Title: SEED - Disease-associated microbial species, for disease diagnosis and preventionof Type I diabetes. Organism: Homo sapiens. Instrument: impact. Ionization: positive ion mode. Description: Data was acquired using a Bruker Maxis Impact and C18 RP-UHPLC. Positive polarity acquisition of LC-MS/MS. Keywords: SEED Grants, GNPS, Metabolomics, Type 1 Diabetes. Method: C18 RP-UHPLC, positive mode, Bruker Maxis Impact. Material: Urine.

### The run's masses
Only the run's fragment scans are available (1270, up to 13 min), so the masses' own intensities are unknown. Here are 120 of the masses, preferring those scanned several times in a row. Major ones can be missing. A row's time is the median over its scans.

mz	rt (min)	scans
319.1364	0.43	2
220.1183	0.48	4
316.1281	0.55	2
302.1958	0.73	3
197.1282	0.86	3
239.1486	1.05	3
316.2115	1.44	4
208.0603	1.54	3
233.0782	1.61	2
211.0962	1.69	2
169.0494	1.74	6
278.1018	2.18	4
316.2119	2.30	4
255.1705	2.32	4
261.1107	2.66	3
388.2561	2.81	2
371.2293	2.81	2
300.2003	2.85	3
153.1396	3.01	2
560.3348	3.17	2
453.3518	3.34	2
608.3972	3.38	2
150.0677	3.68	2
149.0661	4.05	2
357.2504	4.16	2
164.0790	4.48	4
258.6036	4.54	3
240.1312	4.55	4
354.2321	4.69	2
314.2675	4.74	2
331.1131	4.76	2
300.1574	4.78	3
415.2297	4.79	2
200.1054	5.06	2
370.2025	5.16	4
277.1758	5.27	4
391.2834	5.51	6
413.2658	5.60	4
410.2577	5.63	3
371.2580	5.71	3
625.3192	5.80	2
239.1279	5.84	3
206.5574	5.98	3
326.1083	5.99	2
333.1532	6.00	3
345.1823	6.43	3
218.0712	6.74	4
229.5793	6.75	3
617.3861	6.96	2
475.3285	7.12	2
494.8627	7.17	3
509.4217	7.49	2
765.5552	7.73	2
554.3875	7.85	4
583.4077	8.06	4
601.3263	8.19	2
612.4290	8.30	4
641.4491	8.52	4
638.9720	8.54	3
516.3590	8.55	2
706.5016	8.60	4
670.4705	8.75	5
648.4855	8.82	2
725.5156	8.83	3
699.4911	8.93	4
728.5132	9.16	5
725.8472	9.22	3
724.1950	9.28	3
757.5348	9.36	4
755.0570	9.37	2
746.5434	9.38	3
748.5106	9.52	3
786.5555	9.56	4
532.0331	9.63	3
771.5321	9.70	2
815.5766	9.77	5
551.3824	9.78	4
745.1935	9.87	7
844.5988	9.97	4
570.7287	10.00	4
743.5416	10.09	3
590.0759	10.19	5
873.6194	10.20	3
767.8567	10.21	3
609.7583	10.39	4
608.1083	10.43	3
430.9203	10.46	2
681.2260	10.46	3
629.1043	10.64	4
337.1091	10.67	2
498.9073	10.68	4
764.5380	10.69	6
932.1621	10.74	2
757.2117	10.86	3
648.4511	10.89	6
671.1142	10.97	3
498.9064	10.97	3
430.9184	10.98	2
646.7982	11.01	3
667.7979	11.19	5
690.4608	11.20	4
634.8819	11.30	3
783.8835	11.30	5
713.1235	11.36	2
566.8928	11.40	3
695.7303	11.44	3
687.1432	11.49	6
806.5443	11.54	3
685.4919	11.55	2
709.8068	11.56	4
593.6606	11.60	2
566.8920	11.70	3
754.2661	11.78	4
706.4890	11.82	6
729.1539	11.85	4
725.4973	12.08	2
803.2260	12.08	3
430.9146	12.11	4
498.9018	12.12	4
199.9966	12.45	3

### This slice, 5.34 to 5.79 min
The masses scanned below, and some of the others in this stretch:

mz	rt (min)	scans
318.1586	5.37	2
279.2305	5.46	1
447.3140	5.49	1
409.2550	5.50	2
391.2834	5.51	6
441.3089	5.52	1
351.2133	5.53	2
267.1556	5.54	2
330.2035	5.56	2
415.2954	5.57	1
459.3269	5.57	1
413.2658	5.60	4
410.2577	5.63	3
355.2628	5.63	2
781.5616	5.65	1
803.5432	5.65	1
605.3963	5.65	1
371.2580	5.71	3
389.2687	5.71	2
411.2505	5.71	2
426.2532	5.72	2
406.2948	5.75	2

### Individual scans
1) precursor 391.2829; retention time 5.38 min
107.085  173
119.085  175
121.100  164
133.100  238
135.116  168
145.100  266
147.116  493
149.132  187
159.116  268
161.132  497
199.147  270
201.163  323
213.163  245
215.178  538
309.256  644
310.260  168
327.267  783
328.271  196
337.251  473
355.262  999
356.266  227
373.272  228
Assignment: 12-Ketolithocholic acid, C24H38O4, [M+H]+, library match (level 2). SMILES CC(CCC(=O)O)C1CCC2C3CCC4CC(O)CCC4(C)C3CC(=O)C12C. Class: Lipids and lipid-like molecules > Steroids and steroid derivatives.
Annotated peaks:
  m/z 107.085 C8H11+
  m/z 119.085 C9H11+
  m/z 121.100 C9H13+
  m/z 133.100 C10H13+
  m/z 135.116 C10H15+
  m/z 145.100 C11H13+
  m/z 147.116 C11H15+
  m/z 149.132 C11H17+
  m/z 159.116 C12H15+
  m/z 161.132 C12H17+
  m/z 199.147 C15H19+
  m/z 201.163 C15H21+
  m/z 213.163 C16H21+
  m/z 215.178 C16H23+
  m/z 309.256 C23H33+
  m/z 327.267 C23H35O+
  m/z 337.251 C24H33O+
  m/z 355.262 C24H35O2+
  m/z 373.272 C24H37O3+

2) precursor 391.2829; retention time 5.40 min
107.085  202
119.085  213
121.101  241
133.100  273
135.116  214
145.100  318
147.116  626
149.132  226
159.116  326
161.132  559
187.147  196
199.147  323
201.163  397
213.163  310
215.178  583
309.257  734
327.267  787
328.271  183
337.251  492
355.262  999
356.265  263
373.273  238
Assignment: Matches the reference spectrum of 12-Ketolithocholic acid. Formula C24H38O4, ion [M+H]+, structure OC(=O)CCC(C)C1CCC2C3CCC4CC(O)CCC4(C)C3CC(=O)C12C.
Annotated peaks:
  m/z 107.085 C8H11+
  m/z 119.085 C9H11+
  m/z 121.101 C9H13+
  m/z 133.100 C10H13+
  m/z 135.116 C10H15+
  m/z 145.100 C11H13+
  m/z 147.116 C11H15+
  m/z 149.132 C11H17+
  m/z 159.116 C12H15+
  m/z 161.132 C12H17+
  m/z 187.147 C14H19+
  m/z 199.147 C15H19+
  m/z 201.163 C15H21+
  m/z 213.163 C16H21+
  m/z 215.178 C16H23+
  m/z 309.257 C23H33+
  m/z 327.267 C23H35O+
  m/z 337.251 C24H33O+
  m/z 355.262 C24H35O2+
  m/z 373.273 C24H37O3+

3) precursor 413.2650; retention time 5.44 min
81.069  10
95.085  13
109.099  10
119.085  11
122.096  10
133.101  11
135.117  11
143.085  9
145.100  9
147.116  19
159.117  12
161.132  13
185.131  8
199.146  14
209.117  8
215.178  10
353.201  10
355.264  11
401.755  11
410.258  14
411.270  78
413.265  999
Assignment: Composition C24H38NaO4+; not identified further. Another ion of the same compound would help confirm this.
Annotated peaks:
  m/z 95.085 C7H11+
  m/z 119.085 C9H11+
  m/z 133.101 C10H13+
  m/z 135.117 C10H15+
  m/z 143.085 C11H11+
  m/z 145.100 C11H13+
  m/z 159.117 C12H15+
  m/z 161.132 C12H17+
  m/z 209.117 C12H17O3+
  m/z 355.264 C24H35O2+
  m/z 413.265 C24H38NaO4+ (precursor)

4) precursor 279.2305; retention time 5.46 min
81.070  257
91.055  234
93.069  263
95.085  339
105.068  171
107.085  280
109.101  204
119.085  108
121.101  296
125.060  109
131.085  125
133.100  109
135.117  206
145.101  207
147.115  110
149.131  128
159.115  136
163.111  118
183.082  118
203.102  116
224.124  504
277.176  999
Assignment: Tentative composition C18H31O2+.
Annotated peaks:
  m/z 81.070 C6H9+
  m/z 91.055 C7H7+
  m/z 93.069 C7H9+
  m/z 95.085 C7H11+
  m/z 105.068 C8H9+
  m/z 107.085 C8H11+
  m/z 109.101 C8H13+
  m/z 119.085 C9H11+
  m/z 121.101 C9H13+
  m/z 125.060 C7H9O2+
  m/z 131.085 C10H11+
  m/z 133.100 C10H13+
  m/z 135.117 C10H15+
  m/z 145.101 C11H13+
  m/z 147.115 C11H15+
  m/z 149.131 C11H17+
  m/z 163.111 C11H15O+

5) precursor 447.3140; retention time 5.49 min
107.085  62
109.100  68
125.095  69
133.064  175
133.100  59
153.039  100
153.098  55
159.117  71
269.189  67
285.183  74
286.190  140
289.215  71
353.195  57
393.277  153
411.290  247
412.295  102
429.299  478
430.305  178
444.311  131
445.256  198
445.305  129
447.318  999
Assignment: Mass differences fit H2O to 429.299, 2 H2O to 411.290.

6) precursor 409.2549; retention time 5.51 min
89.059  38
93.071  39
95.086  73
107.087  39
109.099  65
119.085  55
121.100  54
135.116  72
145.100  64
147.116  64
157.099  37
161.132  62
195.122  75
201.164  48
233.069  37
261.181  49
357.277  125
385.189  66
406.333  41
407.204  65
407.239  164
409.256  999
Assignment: Fragments with one fitting formula: 93.071 C7H9+, 89.059 C4H9O2+.

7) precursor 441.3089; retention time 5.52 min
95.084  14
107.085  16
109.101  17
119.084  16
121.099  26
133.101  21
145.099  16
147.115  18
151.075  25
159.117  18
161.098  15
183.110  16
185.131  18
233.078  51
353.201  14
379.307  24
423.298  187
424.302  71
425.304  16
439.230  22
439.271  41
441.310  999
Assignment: Mass differences fit H2O to 423.298. Formula candidates: C20H46N2O6P+, score 0.27; C22H41N4O5+, score 0.19.

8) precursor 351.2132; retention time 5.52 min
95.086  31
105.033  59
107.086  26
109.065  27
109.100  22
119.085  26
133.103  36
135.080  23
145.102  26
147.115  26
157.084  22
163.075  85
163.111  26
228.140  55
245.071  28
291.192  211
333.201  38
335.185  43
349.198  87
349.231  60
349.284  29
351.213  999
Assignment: Tentative composition C20H31O5+. A better scan would help confirm this.
Annotated peaks:
  m/z 95.086 C7H11+
  m/z 105.033 C7H5O+
  m/z 107.086 C8H11+
  m/z 109.065 C7H9O+
  m/z 109.100 C8H13+
  m/z 119.085 C9H11+
  m/z 133.103 C10H13+
  m/z 135.080 C9H11O+
  m/z 145.102 C11H13+
  m/z 147.115 C11H15+
  m/z 157.084 C8H13O3+
  m/z 163.075 C10H11O2+
  m/z 163.111 C11H15O+
  m/z 291.192 C18H27O3+
  m/z 335.185 C19H27O5+
  m/z 351.213 C20H31O5+ (precursor)

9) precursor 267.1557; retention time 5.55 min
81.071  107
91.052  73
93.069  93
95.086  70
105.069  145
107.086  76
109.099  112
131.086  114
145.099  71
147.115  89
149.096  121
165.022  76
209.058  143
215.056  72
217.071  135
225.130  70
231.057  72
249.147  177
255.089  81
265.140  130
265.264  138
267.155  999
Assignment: Tentative composition C15H23O4+. A better scan would help confirm this.

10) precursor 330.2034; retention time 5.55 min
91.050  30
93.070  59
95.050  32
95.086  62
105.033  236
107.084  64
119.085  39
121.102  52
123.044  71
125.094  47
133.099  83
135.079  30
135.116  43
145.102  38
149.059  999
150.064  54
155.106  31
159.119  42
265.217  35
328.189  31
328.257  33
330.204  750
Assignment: Tentative composition C20H28NO3+. A better scan would help confirm this.
Annotated peaks:
  m/z 93.070 C7H9+
  m/z 95.086 C7H11+
  m/z 105.033 C7H5O+
  m/z 107.084 C8H11+
  m/z 121.102 C9H13+
  m/z 123.044 C7H7O2+
  m/z 125.094 C8H13O+
  m/z 133.099 C10H13+
  m/z 135.116 C10H15+
  m/z 149.059 C9H9O2+
  m/z 330.204 C20H28NO3+ (precursor)

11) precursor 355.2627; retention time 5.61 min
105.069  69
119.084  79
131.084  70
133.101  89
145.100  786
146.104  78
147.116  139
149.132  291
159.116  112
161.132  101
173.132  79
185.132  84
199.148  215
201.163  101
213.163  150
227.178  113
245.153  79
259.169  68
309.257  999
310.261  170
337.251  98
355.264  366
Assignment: Composition C24H35O2+; not identified further. Possibly formed in the source.
Annotated peaks:
  m/z 105.069 C8H9+
  m/z 119.084 C9H11+
  m/z 131.084 C10H11+
  m/z 133.101 C10H13+
  m/z 145.100 C11H13+
  m/z 147.116 C11H15+
  m/z 149.132 C11H17+
  m/z 159.116 C12H15+
  m/z 161.132 C12H17+
  m/z 173.132 C13H17+
  m/z 185.132 C14H17+
  m/z 199.148 C15H19+
  m/z 201.163 C15H21+
  m/z 213.163 C16H21+
  m/z 227.178 C17H23+
  m/z 245.153 C16H21O2+
  m/z 259.169 C17H23O2+
  m/z 309.257 C23H33+
  m/z 337.251 C24H33O+
  m/z 355.264 C24H35O2+ (precursor)

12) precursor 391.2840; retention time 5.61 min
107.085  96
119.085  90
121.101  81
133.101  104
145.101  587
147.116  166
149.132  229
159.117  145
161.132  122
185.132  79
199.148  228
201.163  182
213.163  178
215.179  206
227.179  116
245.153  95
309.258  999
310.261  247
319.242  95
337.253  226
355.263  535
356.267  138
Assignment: [M+H]+ of 12-Ketolithocholic acid (C24H38O4); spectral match. CC(CCC(=O)O)C1CCC2C3CCC4CC(O)CCC4(C)C3CC(=O)C12C. Compound class: Steroids and steroid derivatives.
Annotated peaks:
  m/z 107.085 C8H11+
  m/z 119.085 C9H11+
  m/z 121.101 C9H13+
  m/z 133.101 C10H13+
  m/z 145.101 C11H13+
  m/z 147.116 C11H15+
  m/z 149.132 C11H17+
  m/z 159.117 C12H15+
  m/z 161.132 C12H17+
  m/z 185.132 C14H17+
  m/z 199.148 C15H19+
  m/z 201.163 C15H21+
  m/z 213.163 C16H21+
  m/z 215.179 C16H23+
  m/z 227.179 C17H23+
  m/z 245.153 C16H21O2+
  m/z 309.258 C23H33+
  m/z 319.242 C24H31+
  m/z 337.253 C24H33O+
  m/z 355.263 C24H35O2+

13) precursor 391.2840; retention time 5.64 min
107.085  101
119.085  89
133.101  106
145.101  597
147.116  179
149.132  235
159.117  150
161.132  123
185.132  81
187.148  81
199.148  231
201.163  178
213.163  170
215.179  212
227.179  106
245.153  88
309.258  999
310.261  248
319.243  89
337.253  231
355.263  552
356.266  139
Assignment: Level 2: 12-Ketolithocholic acid | C24H38O4 | [M+H]+ | C(C)(CCC(=O)O)C1CCC2C3CCC4CC(O)CCC4(C)C3CC(=O)C12C. Class: Lipids and lipid-like molecules / Steroids and steroid derivatives.
Annotated peaks:
  m/z 107.085 C8H11+
  m/z 119.085 C9H11+
  m/z 133.101 C10H13+
  m/z 145.101 C11H13+
  m/z 147.116 C11H15+
  m/z 149.132 C11H17+
  m/z 159.117 C12H15+
  m/z 161.132 C12H17+
  m/z 185.132 C14H17+
  m/z 187.148 C14H19+
  m/z 199.148 C15H19+
  m/z 201.163 C15H21+
  m/z 213.163 C16H21+
  m/z 215.179 C16H23+
  m/z 227.179 C17H23+
  m/z 245.153 C16H21O2+
  m/z 309.258 C23H33+
  m/z 319.243 C24H31+
  m/z 337.253 C24H33O+
  m/z 355.263 C24H35O2+

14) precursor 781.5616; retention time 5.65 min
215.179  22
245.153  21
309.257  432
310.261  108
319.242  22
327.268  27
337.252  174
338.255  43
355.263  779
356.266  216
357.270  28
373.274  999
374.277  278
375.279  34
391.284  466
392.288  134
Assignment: Composition C48H77O8+; not identified further. Class: Steroids and steroid derivatives.
Annotated peaks:
  m/z 309.257 C23H33+
  m/z 337.252 C24H33O+
  m/z 355.263 C24H35O2+
  m/z 373.274 C24H37O3+
  m/z 391.284 C24H39O4+

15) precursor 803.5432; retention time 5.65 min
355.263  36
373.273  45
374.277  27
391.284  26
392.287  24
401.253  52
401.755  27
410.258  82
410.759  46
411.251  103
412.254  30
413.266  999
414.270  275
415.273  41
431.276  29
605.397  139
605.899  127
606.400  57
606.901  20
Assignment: Composition C48H76NaO8+; not identified further. Class: Steroids and steroid derivatives.

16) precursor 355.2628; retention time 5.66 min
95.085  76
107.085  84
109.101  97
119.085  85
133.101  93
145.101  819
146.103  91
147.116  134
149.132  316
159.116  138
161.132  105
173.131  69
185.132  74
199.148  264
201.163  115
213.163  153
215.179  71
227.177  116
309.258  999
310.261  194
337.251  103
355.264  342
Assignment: Composition C24H35O2+; not identified further. Class: Steroids and steroid derivatives. Possibly formed in the source.
Annotated peaks:
  m/z 95.085 C7H11+
  m/z 107.085 C8H11+
  m/z 109.101 C8H13+
  m/z 119.085 C9H11+
  m/z 133.101 C10H13+
  m/z 145.101 C11H13+
  m/z 147.116 C11H15+
  m/z 149.132 C11H17+
  m/z 159.116 C12H15+
  m/z 161.132 C12H17+
  m/z 173.131 C13H17+
  m/z 185.132 C14H17+
  m/z 199.148 C15H19+
  m/z 201.163 C15H21+
  m/z 213.163 C16H21+
  m/z 215.179 C16H23+
  m/z 227.177 C17H23+
  m/z 309.258 C23H33+
  m/z 337.251 C24H33O+
  m/z 355.264 C24H35O2+ (precursor)

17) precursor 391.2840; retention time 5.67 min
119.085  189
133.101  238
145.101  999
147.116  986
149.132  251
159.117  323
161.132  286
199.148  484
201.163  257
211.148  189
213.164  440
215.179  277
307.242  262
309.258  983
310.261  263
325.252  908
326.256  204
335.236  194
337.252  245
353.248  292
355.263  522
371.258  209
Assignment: C24H38O4, [M+H]+: 12-Ketolithocholic acid or an isomer (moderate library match). CC(CCC(=O)O)C1CCC2C3CCC4CC(O)CCC4(C)C3CC(=O)C12C. Compound class: Lipids and lipid-like molecules / Steroids and steroid derivatives.
Annotated peaks:
  m/z 119.085 C9H11+
  m/z 133.101 C10H13+
  m/z 145.101 C11H13+
  m/z 147.116 C11H15+
  m/z 149.132 C11H17+
  m/z 159.117 C12H15+
  m/z 161.132 C12H17+
  m/z 199.148 C15H19+
  m/z 201.163 C15H21+
  m/z 213.164 C16H21+
  m/z 215.179 C16H23+
  m/z 309.258 C23H33+
  m/z 337.252 C24H33O+
  m/z 355.263 C24H35O2+

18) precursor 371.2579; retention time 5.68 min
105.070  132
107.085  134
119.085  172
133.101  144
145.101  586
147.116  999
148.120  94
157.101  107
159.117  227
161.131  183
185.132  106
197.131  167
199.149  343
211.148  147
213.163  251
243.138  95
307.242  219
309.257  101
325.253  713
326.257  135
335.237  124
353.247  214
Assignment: Composition C24H35O3+; not identified further. Class: Steroids and steroid derivatives.
Annotated peaks:
  m/z 105.070 C8H9+
  m/z 107.085 C8H11+
  m/z 119.085 C9H11+
  m/z 133.101 C10H13+
  m/z 145.101 C11H13+
  m/z 147.116 C11H15+
  m/z 157.101 C12H13+
  m/z 159.117 C12H15+
  m/z 161.131 C12H17+
  m/z 185.132 C14H17+
  m/z 197.131 C15H17+
  m/z 199.149 C15H19+
  m/z 211.148 C16H19+
  m/z 213.163 C16H21+
  m/z 243.138 C16H19O2+
  m/z 307.242 C23H31+
  m/z 309.257 C23H33+
  m/z 325.253 C23H33O+
  m/z 335.237 C24H31O+
  m/z 353.247 C24H33O2+

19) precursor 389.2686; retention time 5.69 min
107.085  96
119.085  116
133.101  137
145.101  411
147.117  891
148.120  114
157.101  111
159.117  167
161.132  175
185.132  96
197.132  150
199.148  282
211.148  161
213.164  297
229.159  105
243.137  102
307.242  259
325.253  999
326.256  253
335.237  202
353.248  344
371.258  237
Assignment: Composition C24H37O4+; not identified further.
Annotated peaks:
  m/z 107.085 C8H11+
  m/z 119.085 C9H11+
  m/z 133.101 C10H13+
  m/z 145.101 C11H13+
  m/z 147.117 C11H15+
  m/z 157.101 C12H13+
  m/z 159.117 C12H15+
  m/z 161.132 C12H17+
  m/z 185.132 C14H17+
  m/z 197.132 C15H17+
  m/z 199.148 C15H19+
  m/z 211.148 C16H19+
  m/z 213.164 C16H21+
  m/z 229.159 C16H21O+
  m/z 243.137 C16H19O2+
  m/z 307.242 C23H31+
  m/z 325.253 C23H33O+
  m/z 335.237 C24H31O+
  m/z 353.248 C24H33O2+
  m/z 371.258 C24H35O3+

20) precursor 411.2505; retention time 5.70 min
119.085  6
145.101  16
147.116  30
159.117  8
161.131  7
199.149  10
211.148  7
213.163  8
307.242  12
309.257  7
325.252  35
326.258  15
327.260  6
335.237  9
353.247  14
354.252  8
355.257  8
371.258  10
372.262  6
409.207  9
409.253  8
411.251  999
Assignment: [M+Na]+ of C24H36O4; a weak lead is 3,12-Diketocholanic acid, CC(CCC(=O)O)C1CCC2C3CCC4CC(=O)CCC4(C)C3CC(=O)C12C or something close to it. Class: Steroids and steroid derivatives.
Candidates for C24H36O4 [M+Na]+, with the chance of each:
  3,12-Diketocholanic acid, CC(CCC(=O)O)C1CCC2C3CCC4CC(=O)CCC4(C)C3CC(=O)C12C, p=41%
  3,7-Diketocholanic acid, CC(CCC(=O)O)C1CCC2C3C(=O)CC4CC(=O)CCC4(C)C3CCC12C, p=5%
  none of these, p=54%
Annotated peaks:
  m/z 119.085 C9H11+
  m/z 145.101 C11H13+
  m/z 147.116 C11H15+
  m/z 159.117 C12H15+
  m/z 199.149 C15H19+
  m/z 355.257 C22H36NaO2+
  m/z 411.251 C24H36NaO4+ (precursor)

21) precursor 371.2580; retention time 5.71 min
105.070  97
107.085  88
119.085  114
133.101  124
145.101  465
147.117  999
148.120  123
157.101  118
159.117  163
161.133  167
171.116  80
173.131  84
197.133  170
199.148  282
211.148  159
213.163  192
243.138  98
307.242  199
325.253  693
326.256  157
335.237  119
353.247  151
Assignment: Elutes with scan 20, and the two masses fit one molecule, C24H36O4, as [M+Na]+ there and [M+H-H2O]+ here. So this ion is probably C24H35O3+.
Annotated peaks:
  m/z 105.070 C8H9+
  m/z 107.085 C8H11+
  m/z 119.085 C9H11+
  m/z 133.101 C10H13+
  m/z 145.101 C11H13+
  m/z 147.117 C11H15+
  m/z 157.101 C12H13+
  m/z 159.117 C12H15+
  m/z 161.133 C12H17+
  m/z 171.116 C13H15+
  m/z 173.131 C13H17+
  m/z 197.133 C15H17+
  m/z 199.148 C15H19+
  m/z 211.148 C16H19+
  m/z 213.163 C16H21+
  m/z 243.138 C16H19O2+
  m/z 307.242 C23H31+
  m/z 325.253 C23H33O+
  m/z 335.237 C24H31O+
  m/z 353.247 C24H33O2+

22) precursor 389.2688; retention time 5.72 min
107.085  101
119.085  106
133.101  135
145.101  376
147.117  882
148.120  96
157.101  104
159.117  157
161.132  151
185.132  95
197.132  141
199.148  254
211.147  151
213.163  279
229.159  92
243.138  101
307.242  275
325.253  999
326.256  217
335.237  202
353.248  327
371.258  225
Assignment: Elutes with scan 20, and together they fit one molecule, C24H36O4, as [M+Na]+ there and [M+H]+ here. The ion is then C24H37O4+.
Annotated peaks:
  m/z 107.085 C8H11+
  m/z 119.085 C9H11+
  m/z 133.101 C10H13+
  m/z 145.101 C11H13+
  m/z 147.117 C11H15+
  m/z 157.101 C12H13+
  m/z 159.117 C12H15+
  m/z 161.132 C12H17+
  m/z 185.132 C14H17+
  m/z 197.132 C15H17+
  m/z 199.148 C15H19+
  m/z 211.147 C16H19+
  m/z 213.163 C16H21+
  m/z 229.159 C16H21O+
  m/z 243.138 C16H19O2+
  m/z 307.242 C23H31+
  m/z 325.253 C23H33O+
  m/z 335.237 C24H31O+
  m/z 353.248 C24H33O2+
  m/z 371.258 C24H35O3+

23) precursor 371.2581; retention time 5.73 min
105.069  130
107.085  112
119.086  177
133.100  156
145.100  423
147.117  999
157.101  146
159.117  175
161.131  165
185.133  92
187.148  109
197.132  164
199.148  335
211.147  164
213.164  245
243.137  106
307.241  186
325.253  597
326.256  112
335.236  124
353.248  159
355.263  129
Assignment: Appears at about the same time as scan 20, and together they fit one molecule, C24H36O4, as [M+Na]+ there and [M+H-H2O]+ here. That would make the ion C24H35O3+.
Annotated peaks:
  m/z 105.069 C8H9+
  m/z 107.085 C8H11+
  m/z 119.086 C9H11+
  m/z 133.100 C10H13+
  m/z 145.100 C11H13+
  m/z 147.117 C11H15+
  m/z 157.101 C12H13+
  m/z 159.117 C12H15+
  m/z 161.131 C12H17+
  m/z 185.133 C14H17+
  m/z 187.148 C14H19+
  m/z 197.132 C15H17+
  m/z 199.148 C15H19+
  m/z 211.147 C16H19+
  m/z 213.164 C16H21+
  m/z 243.137 C16H19O2+
  m/z 307.241 C23H31+
  m/z 325.253 C23H33O+
  m/z 335.236 C24H31O+
  m/z 353.248 C24H33O2+

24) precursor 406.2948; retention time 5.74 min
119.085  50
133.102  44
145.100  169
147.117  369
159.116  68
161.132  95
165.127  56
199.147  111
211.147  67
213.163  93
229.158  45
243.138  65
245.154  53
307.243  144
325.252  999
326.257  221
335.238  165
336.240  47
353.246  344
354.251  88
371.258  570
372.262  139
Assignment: Appears at about the same time as scan 20, and together they fit one molecule, C24H36O4, as [M+Na]+ there and [M+NH4]+ here. That would make the ion C24H40NO4+.
Candidates for C24H36O4 [M+NH4]+, with the chance of each:
  3,12-Diketocholanic acid, CC(CCC(=O)O)C1CCC2C3CCC4CC(=O)CCC4(C)C3CC(=O)C12C, p=45%
  3,7-Diketocholanic acid, CC(CCC(=O)O)C1CCC2C3C(=O)CC4CC(=O)CCC4(C)C3CCC12C, p=7%
  none of these, p=48%
Annotated peaks:
  m/z 119.085 C9H11+
  m/z 133.102 C10H13+
  m/z 145.100 C11H13+
  m/z 147.117 C11H15+
  m/z 159.116 C12H15+
  m/z 161.132 C12H17+
  m/z 165.127 C11H17O+
  m/z 199.147 C15H19+
  m/z 211.147 C16H19+
  m/z 213.163 C16H21+
  m/z 229.158 C16H21O+
  m/z 245.154 C16H21O2+
  m/z 307.243 C23H31+
  m/z 325.252 C23H33O+
  m/z 335.238 C24H31O+
  m/z 353.246 C24H33O2+
  m/z 371.258 C24H35O3+

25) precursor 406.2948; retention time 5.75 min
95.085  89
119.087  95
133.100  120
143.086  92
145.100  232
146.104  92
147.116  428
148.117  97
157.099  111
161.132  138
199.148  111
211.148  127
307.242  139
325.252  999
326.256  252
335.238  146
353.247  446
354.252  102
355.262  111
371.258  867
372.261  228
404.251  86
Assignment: Comes out with scan 20, and the two masses fit one molecule, C24H36O4, as [M+Na]+ there and [M+NH4]+ here. That would make the ion C24H40NO4+.
Candidates for C24H36O4 [M+NH4]+, with the chance of each:
  3,12-Diketocholanic acid, CC(CCC(=O)O)C1CCC2C3CCC4CC(=O)CCC4(C)C3CC(=O)C12C, p=45%
  3,7-Diketocholanic acid, CC(CCC(=O)O)C1CCC2C3C(=O)CC4CC(=O)CCC4(C)C3CCC12C, p=7%
  none of these, p=48%
Annotated peaks:
  m/z 95.085 C7H11+
  m/z 133.100 C10H13+
  m/z 143.086 C11H11+
  m/z 145.100 C11H13+
  m/z 147.116 C11H15+
  m/z 157.099 C12H13+
  m/z 161.132 C12H17+
  m/z 199.148 C15H19+
  m/z 211.148 C16H19+
  m/z 307.242 C23H31+
  m/z 325.252 C23H33O+
  m/z 335.238 C24H31O+
  m/z 353.247 C24H33O2+
  m/z 371.258 C24H35O3+

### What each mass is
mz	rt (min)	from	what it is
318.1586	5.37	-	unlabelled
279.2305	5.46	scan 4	tentatively C18H31O2+
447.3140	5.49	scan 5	unlabelled
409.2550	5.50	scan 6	unlabelled
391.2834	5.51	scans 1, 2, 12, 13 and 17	putatively 12-Ketolithocholic acid, C24H38O4 [M+H]+
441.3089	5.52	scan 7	unlabelled
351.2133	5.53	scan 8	tentatively C20H31O5+
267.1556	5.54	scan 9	tentatively C15H23O4+
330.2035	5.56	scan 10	tentatively C20H28NO3+
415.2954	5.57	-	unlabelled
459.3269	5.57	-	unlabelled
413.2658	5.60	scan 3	probably C24H38NaO4+
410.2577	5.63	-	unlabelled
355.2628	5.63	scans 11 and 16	C24H35O2+
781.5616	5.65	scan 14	C48H77O8+
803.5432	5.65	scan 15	C48H76NaO8+
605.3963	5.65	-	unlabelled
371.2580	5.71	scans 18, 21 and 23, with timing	probably [M+H-H2O]+ of the molecule that gives 411.2505 (tentatively 3,12-Diketocholanic acid or an isomer)
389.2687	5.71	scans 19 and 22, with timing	probably [M+H]+ of the molecule that gives 411.2505 (tentatively 3,12-Diketocholanic acid or an isomer)
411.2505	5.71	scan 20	tentatively 3,12-Diketocholanic acid or an isomer, C24H36O4 [M+Na]+
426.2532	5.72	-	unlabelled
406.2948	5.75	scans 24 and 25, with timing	probably [M+NH4]+ of the molecule that gives 411.2505 (tentatively 3,12-Diketocholanic acid or an isomer)

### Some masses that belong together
- At 5.71 min, 4 masses probably come from one molecule, tentatively 3,12-Diketocholanic acid or an isomer (C24H36O4): 411.2505 [M+Na]+, 389.2687 [M+H]+, 406.2948 [M+NH4]+ and 371.2580 [M+H-H2O]+.